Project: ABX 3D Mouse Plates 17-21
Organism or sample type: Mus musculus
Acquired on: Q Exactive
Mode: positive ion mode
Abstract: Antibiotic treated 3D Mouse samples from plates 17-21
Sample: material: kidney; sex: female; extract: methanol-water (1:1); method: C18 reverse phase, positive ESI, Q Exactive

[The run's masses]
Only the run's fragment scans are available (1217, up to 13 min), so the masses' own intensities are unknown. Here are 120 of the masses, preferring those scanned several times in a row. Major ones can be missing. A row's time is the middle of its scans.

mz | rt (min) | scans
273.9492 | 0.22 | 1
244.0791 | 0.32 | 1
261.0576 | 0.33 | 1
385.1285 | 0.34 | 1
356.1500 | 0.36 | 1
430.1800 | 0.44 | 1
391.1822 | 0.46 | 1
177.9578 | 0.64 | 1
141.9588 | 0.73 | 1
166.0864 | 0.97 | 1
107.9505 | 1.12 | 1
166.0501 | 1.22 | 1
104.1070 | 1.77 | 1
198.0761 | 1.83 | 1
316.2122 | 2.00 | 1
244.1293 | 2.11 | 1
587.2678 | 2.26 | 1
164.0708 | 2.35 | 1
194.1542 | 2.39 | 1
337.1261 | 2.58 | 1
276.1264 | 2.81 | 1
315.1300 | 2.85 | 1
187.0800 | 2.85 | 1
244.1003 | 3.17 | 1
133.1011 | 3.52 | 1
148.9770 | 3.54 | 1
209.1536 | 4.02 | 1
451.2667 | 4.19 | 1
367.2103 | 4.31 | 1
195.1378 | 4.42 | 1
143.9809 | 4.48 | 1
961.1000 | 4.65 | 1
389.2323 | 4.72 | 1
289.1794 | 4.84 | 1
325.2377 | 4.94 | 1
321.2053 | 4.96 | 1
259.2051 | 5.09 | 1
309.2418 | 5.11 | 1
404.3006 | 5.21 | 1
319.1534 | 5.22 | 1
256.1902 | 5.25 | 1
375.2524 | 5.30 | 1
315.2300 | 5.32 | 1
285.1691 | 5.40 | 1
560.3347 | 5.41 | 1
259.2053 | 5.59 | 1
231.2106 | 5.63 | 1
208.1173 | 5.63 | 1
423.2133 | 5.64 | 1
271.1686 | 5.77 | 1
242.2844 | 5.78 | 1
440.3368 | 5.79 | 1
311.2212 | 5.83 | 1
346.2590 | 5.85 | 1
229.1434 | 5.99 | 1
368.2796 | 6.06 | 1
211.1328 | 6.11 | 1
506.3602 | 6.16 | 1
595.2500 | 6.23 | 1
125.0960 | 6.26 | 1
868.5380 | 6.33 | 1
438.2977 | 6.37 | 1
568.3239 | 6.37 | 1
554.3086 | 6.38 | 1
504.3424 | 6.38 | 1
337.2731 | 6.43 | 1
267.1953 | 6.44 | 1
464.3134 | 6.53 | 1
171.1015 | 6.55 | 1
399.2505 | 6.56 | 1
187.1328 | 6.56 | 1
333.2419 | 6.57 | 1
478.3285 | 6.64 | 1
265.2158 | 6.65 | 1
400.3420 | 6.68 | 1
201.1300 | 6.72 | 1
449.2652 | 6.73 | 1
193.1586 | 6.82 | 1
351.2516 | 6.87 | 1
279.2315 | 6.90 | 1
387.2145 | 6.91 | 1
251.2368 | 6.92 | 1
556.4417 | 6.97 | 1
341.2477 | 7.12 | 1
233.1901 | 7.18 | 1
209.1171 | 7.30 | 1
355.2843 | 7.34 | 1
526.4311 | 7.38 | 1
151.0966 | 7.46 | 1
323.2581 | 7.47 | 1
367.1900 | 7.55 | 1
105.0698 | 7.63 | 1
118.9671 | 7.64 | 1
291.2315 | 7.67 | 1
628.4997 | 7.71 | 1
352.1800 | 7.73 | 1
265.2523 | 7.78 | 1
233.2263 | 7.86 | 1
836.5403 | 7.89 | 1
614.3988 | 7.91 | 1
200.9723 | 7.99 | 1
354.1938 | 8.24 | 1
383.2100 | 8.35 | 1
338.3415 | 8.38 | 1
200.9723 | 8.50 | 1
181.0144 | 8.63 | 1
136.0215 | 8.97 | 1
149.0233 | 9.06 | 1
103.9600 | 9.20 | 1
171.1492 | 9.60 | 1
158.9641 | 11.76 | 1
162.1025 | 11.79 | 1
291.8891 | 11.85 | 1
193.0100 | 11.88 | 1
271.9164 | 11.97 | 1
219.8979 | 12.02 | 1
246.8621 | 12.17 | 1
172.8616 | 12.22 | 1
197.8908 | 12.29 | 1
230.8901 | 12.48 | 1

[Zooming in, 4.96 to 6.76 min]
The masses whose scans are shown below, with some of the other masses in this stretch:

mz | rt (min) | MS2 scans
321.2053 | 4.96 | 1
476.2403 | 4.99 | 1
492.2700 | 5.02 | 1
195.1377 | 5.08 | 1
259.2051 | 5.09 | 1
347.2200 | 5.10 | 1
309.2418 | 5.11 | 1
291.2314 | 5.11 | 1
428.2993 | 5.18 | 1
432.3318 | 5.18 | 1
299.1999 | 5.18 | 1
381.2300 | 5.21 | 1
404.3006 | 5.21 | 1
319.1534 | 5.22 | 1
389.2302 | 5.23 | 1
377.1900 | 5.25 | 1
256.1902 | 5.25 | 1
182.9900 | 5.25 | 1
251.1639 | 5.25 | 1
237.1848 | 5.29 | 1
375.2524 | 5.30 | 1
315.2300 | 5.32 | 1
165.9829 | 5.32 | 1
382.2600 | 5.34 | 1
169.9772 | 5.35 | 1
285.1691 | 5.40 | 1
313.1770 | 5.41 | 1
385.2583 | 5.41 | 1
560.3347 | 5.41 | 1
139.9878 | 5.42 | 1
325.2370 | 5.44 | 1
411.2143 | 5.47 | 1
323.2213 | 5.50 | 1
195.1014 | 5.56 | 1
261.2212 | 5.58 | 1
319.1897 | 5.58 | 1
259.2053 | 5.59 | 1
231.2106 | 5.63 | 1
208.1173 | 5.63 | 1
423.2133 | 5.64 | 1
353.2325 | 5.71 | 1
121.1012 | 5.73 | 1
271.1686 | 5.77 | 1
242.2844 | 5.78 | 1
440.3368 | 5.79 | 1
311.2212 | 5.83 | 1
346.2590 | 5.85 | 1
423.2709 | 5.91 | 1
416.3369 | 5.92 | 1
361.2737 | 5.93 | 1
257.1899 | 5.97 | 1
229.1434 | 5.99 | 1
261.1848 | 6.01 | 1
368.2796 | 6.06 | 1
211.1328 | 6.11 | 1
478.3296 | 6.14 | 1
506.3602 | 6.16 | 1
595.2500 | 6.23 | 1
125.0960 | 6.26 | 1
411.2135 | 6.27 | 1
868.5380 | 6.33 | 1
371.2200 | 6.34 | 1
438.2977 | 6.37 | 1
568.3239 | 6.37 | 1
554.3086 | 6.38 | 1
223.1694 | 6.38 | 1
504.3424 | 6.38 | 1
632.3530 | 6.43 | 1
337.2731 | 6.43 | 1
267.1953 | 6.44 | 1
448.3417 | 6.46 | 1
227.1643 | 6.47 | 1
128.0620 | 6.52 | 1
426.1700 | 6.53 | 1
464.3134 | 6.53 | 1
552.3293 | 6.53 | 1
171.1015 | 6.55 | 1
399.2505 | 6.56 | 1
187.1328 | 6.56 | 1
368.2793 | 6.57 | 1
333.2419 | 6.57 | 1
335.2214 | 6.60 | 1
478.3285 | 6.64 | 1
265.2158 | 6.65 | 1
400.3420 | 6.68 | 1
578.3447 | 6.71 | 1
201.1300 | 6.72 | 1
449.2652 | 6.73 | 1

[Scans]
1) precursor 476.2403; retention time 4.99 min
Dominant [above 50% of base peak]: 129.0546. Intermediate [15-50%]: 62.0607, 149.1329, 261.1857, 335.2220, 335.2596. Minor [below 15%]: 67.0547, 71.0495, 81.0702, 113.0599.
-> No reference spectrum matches. Ranked ion formulas (unconfirmed): C22H39NO8P+ 0.72. If right, neutral C22H38NO8P, [M+H]+. If C22H39NO8P+: peaks explained: 335.2220 C20H31O4+, 261.1857 C17H25O2+, 149.1329 C11H17+, 129.0546 C6H9O3+, 113.0599 C6H9O2+, 81.0702 C6H9+, 71.0495 C4H7O+, 67.0547 C5H7+, 62.0607 C2H8NO+. Mass differences fit C2H8NO4P to 335.2220.

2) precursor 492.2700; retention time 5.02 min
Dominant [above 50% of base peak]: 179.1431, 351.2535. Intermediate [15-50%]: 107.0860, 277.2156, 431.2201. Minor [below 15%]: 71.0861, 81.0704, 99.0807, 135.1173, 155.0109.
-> Ion formula probably C23H43NO8P+. Estimated probability 0.69.
Peaks: 71.0861 C5H11+; 81.0704 C6H9+; 99.0807 C6H11O+; 107.0860 C8H11+; 135.1173 C10H15+; 155.0109 C3H8O5P+; 179.1431 C12H19O+; 277.2156 C18H29O2+; 351.2535 C21H35O4+; 431.2201 C21H36O7P+

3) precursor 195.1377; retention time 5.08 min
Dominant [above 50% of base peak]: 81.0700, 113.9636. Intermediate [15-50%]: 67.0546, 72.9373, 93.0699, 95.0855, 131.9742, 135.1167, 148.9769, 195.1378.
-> Ion C12H19O2+, likely [M+H]+ of C12H18O2; structure open. Estimated probability 0.93. Class: Lactones.
Peaks: 67.0546 C5H7+; 81.0700 C6H9+; 93.0699 C7H9+; 95.0855 C7H11+; 135.1167 C10H15+; 195.1378 precursor

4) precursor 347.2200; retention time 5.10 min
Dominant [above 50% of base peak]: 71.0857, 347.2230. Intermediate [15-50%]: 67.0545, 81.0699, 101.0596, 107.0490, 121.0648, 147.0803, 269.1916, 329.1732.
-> Ion formula probably C21H31O4+. This scan alone may not settle the call. Estimated probability 0.71.
Peaks: 67.0545 C5H7+; 71.0857 C5H11+; 81.0699 C6H9+; 101.0596 C5H9O2+; 107.0490 C7H7O+; 121.0648 C8H9O+; 147.0803 C10H11O+; 347.2230 precursor

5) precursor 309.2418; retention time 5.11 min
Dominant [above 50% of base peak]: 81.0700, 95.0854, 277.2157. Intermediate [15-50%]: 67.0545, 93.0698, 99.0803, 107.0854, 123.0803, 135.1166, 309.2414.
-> Likely the lipid FA 18:3;O methyl ester (C19H32O3, [M+H]+). Estimated probability 0.73.
Peaks: 67.0545 C5H7+; 81.0700 C6H9+; 93.0698 C7H9+; 95.0854 C7H11+; 99.0803 C6H11O+; 107.0854 C8H11+; 123.0803 C8H11O+; 135.1166 C10H15+; 277.2157 C18H29O2+; 309.2414 precursor

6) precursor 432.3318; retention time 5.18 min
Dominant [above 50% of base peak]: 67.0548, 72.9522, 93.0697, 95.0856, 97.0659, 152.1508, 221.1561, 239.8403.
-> Ion formula probably C23H46NO6+.

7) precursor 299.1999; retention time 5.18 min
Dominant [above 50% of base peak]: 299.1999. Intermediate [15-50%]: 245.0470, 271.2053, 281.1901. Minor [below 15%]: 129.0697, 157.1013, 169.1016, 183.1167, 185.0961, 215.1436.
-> Ion formula C20H27O2+; adduct and structure open. Estimated probability 1.00.
Peaks: 129.0697 C10H9+; 157.1013 C12H13+; 169.1016 C13H13+; 183.1167 C14H15+; 185.0961 C13H13O+; 215.1436 C15H19O+; 271.2053 C19H27O+; 281.1901 C20H25O+; 299.1999 precursor

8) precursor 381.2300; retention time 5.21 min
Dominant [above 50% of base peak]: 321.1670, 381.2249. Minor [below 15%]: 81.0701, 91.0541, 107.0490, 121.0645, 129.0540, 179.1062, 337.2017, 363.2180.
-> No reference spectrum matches. No formula scored well. By mass alone: 121.0645 C8H9O+, 107.0490 C7H7O+, 91.0541 C7H7+, 81.0701 C6H9+.

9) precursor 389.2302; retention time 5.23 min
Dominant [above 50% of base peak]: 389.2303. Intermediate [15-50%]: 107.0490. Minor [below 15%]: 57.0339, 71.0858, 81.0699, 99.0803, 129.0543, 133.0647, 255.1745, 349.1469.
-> Ion formula probably C21H34NaO5+. This scan alone may not settle the call. Estimated probability 0.69.
Peaks: 57.0339 C3H5O+; 71.0858 C5H11+; 81.0699 C6H9+; 99.0803 C6H11O+; 107.0490 C7H7O+; 129.0543 C6H9O3+; 133.0647 C9H9O+; 255.1745 C18H23O+; 389.2303 precursor

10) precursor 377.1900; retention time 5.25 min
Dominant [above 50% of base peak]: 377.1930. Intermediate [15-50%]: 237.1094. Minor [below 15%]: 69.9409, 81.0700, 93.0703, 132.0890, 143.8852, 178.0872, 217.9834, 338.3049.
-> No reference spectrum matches. No formula scored well. By mass alone: 93.0703 C7H9+, 81.0700 C6H9+.

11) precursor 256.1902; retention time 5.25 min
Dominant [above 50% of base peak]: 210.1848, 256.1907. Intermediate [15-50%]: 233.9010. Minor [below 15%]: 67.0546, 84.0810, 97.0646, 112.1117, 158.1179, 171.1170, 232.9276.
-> Ion C14H26NO3+, likely [M+H]+ of C14H25NO3; structure open. Estimated probability 0.85.
Peaks: 67.0546 C5H7+; 84.0810 C5H10N+; 97.0646 C6H9O+; 112.1117 C7H14N+; 158.1179 C8H16NO2+; 171.1170 C13H15+; 210.1848 C13H24NO+; 256.1907 precursor

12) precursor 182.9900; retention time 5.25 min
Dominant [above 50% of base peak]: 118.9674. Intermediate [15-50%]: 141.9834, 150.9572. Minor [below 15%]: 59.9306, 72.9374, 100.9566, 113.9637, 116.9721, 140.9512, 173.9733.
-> Likely inorganic or metal-containing ion. Estimated probability 0.80.

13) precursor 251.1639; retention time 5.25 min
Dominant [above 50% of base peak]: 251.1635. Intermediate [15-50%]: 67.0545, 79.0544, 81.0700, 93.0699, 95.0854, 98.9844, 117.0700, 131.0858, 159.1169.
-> Ion formula C15H23O3+; adduct and structure open. Estimated probability 1.00.
Peaks: 67.0545 C5H7+; 79.0544 C6H7+; 81.0700 C6H9+; 93.0699 C7H9+; 95.0854 C7H11+; 117.0700 C9H9+; 131.0858 C10H11+; 159.1169 C12H15+; 251.1635 precursor

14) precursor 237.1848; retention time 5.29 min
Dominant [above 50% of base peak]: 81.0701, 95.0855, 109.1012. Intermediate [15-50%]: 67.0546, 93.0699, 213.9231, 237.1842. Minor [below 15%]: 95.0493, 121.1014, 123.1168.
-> A weak lead: FA 15:3, C15H24O2, [M+H]+. Estimated probability 0.53.
Peaks: 67.0546 C5H7+; 81.0701 C6H9+; 93.0699 C7H9+; 95.0493 C6H7O+; 95.0855 C7H11+; 109.1012 C8H13+; 121.1014 C9H13+; 123.1168 C9H15+; 237.1842 precursor

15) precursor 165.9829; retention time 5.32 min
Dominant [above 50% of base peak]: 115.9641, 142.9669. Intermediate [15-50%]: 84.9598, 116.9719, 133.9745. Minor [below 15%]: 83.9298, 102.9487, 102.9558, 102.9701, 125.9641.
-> Likely inorganic or metal-containing ion. Estimated probability 0.80.

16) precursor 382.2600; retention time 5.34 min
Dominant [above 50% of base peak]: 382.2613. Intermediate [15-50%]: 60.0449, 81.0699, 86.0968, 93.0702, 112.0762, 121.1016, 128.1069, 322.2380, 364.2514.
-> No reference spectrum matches. No formula scored well. Mass differences fit C2H4O2 to 322.2380. By mass alone: 128.1069 C7H14NO+, 121.1016 C9H13+, 112.0762 C6H10NO+, 93.0702 C7H9+, 86.0968 C5H12N+, 81.0699 C6H9+, 60.0449 C2H6NO+.

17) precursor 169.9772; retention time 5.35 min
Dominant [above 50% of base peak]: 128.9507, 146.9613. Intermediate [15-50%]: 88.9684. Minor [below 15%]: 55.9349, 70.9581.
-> Likely inorganic or metal-containing ion. Estimated probability 0.80.

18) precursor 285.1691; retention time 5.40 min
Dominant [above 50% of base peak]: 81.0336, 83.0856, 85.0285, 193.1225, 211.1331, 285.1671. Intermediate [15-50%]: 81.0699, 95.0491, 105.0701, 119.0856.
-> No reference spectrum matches. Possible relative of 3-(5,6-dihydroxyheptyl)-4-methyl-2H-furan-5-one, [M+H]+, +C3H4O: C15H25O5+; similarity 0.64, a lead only. Ranked ion formulas (unconfirmed): C15H25O5+ 0.79. If C15H25O5+: peaks explained: 211.1331 C12H19O3+, 193.1225 C12H17O2+, 119.0856 C9H11+, 105.0701 C8H9+, 95.0491 C6H7O+, 85.0285 C4H5O2+, 83.0856 C6H11+, 81.0699 C6H9+, 81.0336 C5H5O+.

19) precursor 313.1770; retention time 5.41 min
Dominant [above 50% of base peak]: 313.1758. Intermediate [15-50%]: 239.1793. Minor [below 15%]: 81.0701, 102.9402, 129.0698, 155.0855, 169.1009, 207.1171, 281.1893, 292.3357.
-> Ion formula probably C18H26NaO3+. Another ion of the same compound would help confirm this. Estimated probability 0.89.
Peaks: 81.0701 C6H9+; 129.0698 C10H9+; 155.0855 C12H11+; 169.1009 C13H13+; 207.1171 C16H15+; 239.1793 C18H23+; 313.1758 precursor

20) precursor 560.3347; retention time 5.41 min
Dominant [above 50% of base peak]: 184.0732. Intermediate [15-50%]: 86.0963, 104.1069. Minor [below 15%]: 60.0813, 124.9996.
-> Ion C28H51NO8P+, likely [M+H]+ of C28H50NO8P; structure open. Estimated probability 0.97. Class: Glycerophospholipids.
Peaks: 60.0813 C3H10N+; 86.0963 C5H12N+; 104.1069 C5H14NO+; 124.9996 C2H6O4P+; 184.0732 C5H15NO4P+

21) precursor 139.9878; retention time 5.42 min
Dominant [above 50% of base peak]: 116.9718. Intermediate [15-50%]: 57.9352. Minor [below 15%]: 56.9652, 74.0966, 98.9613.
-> Likely inorganic or metal-containing ion. This scan alone may not settle the call. Estimated probability 0.78.

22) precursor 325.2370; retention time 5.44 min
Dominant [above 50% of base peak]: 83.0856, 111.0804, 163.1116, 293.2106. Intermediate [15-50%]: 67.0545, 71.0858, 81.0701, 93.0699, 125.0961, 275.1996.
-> A weak lead: FA 18:3;O2 methyl ester, C19H32O4, [M+H]+. Estimated probability 0.60.
Peaks: 67.0545 C5H7+; 71.0858 C5H11+; 81.0701 C6H9+; 83.0856 C6H11+; 93.0699 C7H9+; 111.0804 C7H11O+; 125.0961 C8H13O+; 163.1116 C11H15O+; 275.1996 C18H27O2+; 293.2106 C18H29O3+

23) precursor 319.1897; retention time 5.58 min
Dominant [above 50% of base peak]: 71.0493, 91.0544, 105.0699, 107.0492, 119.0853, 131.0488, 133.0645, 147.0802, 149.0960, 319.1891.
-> Ion formula probably C19H27O4+. Estimated probability 0.85.
Peaks: 71.0493 C4H7O+; 91.0544 C7H7+; 105.0699 C8H9+; 107.0492 C7H7O+; 119.0853 C9H11+; 131.0488 C9H7O+; 133.0645 C9H9O+; 147.0802 C10H11O+; 149.0960 C10H13O+; 319.1891 precursor

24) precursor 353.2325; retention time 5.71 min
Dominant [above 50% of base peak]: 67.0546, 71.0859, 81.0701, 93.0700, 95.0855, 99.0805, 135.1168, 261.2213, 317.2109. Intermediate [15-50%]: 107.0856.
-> Tentatively 15-keto Prostaglandin E1, CCCCCC(=O)C=CC1C(O)CC(=O)C1CCCCCCC(=O)O (C20H32O5, [M+H]+). This scan alone may not settle the call. Estimated probability 0.59.
Peaks: 67.0546 C5H7+; 71.0859 C5H11+; 81.0701 C6H9+; 93.0700 C7H9+; 95.0855 C7H11+; 99.0805 C6H11O+; 107.0856 C8H11+; 135.1168 C10H15+; 261.2213 C18H29O+; 317.2109 C20H29O3+
Chance of each structure for C20H32O5 [M+H]+: 15-keto Prostaglandin E1, CCCCCC(=O)C=CC1C(O)CC(=O)C1CCCCCCC(=O)O (0.59); none of these (0.41)

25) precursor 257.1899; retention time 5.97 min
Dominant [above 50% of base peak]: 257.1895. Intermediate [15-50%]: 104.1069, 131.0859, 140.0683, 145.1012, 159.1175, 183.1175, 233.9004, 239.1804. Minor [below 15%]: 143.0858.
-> Ion formula C18H25O+; adduct and structure open. Estimated probability 0.99.
Peaks: 131.0859 C10H11+; 143.0858 C11H11+; 145.1012 C11H13+; 159.1175 C12H15+; 183.1175 C14H15+; 239.1804 C18H23+; 257.1895 precursor

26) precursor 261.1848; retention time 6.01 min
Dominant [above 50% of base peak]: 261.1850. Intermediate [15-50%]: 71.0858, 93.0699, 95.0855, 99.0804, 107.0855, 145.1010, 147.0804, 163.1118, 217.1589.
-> A weak lead: FA 17:4;O, C17H26O3, [M+H-H2O]+. Estimated probability 0.64.
Peaks: 71.0858 C5H11+; 93.0699 C7H9+; 95.0855 C7H11+; 99.0804 C6H11O+; 107.0855 C8H11+; 145.1010 C11H13+; 147.0804 C10H11O+; 163.1118 C11H15O+; 217.1589 C15H21O+; 261.1850 precursor

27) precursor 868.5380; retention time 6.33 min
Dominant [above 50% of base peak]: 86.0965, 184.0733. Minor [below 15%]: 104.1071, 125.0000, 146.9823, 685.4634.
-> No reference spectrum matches. No formula scored well. By mass alone: 104.1071 C5H14NO+, 86.0965 C5H12N+.

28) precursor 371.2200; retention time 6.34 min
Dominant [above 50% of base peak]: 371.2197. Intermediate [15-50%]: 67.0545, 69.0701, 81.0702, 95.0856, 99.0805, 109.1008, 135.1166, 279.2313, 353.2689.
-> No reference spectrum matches. No formula scored well. By mass alone: 135.1166 C10H15+, 109.1008 C8H13+, 99.0805 C6H11O+, 95.0856 C7H11+, 81.0702 C6H9+, 69.0701 C5H9+, 67.0545 C5H7+.

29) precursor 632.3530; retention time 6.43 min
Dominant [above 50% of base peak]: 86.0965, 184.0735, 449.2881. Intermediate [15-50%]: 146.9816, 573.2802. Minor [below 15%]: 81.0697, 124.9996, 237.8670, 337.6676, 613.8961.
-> Ion formula probably C29H56NNaO10P+. Another ion of the same compound would help confirm this. Estimated probability 0.53.
Peaks: 81.0697 C6H9+; 86.0965 C5H12N+; 146.9816 C2H5NaO4P+; 573.2802 C26H47NaO10P+

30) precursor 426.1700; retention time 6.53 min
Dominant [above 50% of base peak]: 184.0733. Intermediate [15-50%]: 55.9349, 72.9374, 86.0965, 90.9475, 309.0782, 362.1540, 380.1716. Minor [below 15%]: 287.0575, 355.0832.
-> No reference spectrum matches. No formula scored well. Mass differences fit CH2O2 + H2O to 362.1540. By mass alone: 86.0965 C5H12N+.

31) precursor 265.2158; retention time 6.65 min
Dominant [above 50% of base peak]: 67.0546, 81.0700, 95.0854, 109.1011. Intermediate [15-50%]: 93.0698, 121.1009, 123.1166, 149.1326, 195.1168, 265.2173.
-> A weak lead: FA 16:3 methyl ester, C17H28O2, [M+H]+. Estimated probability 0.50.
Peaks: 67.0546 C5H7+; 81.0700 C6H9+; 93.0698 C7H9+; 95.0854 C7H11+; 109.1011 C8H13+; 121.1009 C9H13+; 123.1166 C9H15+; 149.1326 C11H17+; 265.2173 precursor

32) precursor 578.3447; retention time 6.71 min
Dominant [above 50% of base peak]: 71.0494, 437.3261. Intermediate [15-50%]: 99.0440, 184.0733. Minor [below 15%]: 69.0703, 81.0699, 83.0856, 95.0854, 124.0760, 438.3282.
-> Ion formula C28H53NO9P+; adduct and structure open. Estimated probability 0.99. Class: Glycerophospholipids.
Peaks: 69.0703 C5H9+; 71.0494 C4H7O+; 81.0699 C6H9+; 83.0856 C6H11+; 95.0854 C7H11+; 99.0440 C5H7O2+; 124.0760 C7H10NO+; 184.0733 C5H15NO4P+; 437.3261 C26H45O5+

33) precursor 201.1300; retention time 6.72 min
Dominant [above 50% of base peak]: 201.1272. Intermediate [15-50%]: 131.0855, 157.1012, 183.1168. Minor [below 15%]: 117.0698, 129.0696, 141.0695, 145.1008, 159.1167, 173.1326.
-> Ion formula C14H17O+; adduct and structure open. Estimated probability 0.91.
Peaks: 117.0698 C9H9+; 129.0696 C10H9+; 131.0855 C10H11+; 141.0695 C11H9+; 145.1008 C11H13+; 157.1012 C12H13+; 159.1167 C12H15+; 173.1326 C13H17+; 183.1168 C14H15+; 201.1272 precursor

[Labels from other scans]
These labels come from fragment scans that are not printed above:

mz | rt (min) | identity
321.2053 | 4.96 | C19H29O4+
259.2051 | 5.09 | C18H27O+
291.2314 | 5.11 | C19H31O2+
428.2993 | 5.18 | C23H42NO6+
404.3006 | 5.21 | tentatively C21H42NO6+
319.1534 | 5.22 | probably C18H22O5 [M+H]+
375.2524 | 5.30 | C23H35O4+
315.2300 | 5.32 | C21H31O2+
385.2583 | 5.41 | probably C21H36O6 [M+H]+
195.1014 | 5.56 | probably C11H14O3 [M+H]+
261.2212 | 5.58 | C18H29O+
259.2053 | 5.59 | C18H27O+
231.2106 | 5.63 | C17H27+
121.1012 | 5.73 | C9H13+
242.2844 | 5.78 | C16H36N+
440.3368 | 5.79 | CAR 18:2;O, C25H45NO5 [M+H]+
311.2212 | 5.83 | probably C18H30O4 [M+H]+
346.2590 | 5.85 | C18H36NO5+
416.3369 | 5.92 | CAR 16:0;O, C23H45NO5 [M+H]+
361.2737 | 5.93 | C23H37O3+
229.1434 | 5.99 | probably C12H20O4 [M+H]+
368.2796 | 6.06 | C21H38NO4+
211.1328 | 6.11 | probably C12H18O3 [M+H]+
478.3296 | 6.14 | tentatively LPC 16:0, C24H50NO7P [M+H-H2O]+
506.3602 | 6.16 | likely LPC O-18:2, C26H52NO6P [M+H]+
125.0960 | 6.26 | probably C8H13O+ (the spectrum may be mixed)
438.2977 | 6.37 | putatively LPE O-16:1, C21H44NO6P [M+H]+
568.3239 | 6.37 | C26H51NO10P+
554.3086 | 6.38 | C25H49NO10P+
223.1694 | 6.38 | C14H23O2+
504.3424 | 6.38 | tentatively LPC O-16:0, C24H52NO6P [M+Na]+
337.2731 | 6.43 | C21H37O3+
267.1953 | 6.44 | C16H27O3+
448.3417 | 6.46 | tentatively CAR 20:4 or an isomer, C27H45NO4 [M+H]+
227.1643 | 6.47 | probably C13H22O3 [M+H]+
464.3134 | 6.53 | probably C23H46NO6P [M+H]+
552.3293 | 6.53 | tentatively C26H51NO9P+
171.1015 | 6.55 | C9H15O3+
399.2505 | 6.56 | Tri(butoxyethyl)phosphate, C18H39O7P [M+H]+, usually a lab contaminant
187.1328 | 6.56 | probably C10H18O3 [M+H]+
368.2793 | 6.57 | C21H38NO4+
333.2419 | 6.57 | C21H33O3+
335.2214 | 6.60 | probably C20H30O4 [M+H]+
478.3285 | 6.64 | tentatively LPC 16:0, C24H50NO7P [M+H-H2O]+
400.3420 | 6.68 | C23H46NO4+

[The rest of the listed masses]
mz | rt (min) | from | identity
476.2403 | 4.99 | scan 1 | unlabelled
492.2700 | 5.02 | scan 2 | tentatively C23H43NO8P+
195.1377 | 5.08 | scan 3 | probably C12H18O2 [M+H]+
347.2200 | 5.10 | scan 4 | tentatively C21H31O4+
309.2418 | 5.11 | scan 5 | likely FA 18:3;O methyl ester, C19H32O3 [M+H]+
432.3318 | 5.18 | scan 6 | tentatively C23H46NO6+
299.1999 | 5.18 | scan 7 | C20H27O2+
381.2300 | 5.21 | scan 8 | unlabelled
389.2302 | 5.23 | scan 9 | tentatively C21H34NaO5+
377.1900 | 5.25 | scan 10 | unlabelled
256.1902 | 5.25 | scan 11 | probably C14H25NO3 [M+H]+
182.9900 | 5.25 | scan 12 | probably an inorganic or metal-containing ion
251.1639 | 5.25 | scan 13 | C15H23O3+
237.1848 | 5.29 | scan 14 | tentatively FA 15:3, C15H24O2 [M+H]+
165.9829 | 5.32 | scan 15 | probably an inorganic or metal-containing ion
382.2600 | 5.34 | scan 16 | unlabelled
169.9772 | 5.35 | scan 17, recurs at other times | probably an inorganic or metal-containing ion (perhaps background, or a peak's tail)
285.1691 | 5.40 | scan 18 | unlabelled
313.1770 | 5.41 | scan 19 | tentatively C18H26NaO3+
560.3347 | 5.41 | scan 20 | probably C28H50NO8P [M+H]+
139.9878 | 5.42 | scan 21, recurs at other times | probably an inorganic or metal-containing ion (perhaps background, or a peak's tail)
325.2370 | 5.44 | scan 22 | tentatively FA 18:3;O2 methyl ester, C19H32O4 [M+H]+
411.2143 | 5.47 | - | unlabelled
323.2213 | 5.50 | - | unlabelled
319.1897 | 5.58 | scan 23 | tentatively C19H27O4+
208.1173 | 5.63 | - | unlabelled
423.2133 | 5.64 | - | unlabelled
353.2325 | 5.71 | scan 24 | tentatively 15-keto Prostaglandin E1, C20H32O5 [M+H]+
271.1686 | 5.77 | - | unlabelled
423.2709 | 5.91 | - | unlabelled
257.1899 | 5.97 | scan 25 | C18H25O+
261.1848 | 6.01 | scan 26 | tentatively FA 17:4;O, C17H26O3 [M+H-H2O]+
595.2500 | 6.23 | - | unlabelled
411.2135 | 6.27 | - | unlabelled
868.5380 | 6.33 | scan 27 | unlabelled
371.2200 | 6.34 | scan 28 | unlabelled
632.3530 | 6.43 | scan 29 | tentatively C29H56NNaO10P+
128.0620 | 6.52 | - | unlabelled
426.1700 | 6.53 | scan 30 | unlabelled
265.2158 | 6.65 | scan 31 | tentatively FA 16:3 methyl ester, C17H28O2 [M+H]+
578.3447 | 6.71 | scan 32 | C28H53NO9P+
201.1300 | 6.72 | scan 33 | C14H17O+
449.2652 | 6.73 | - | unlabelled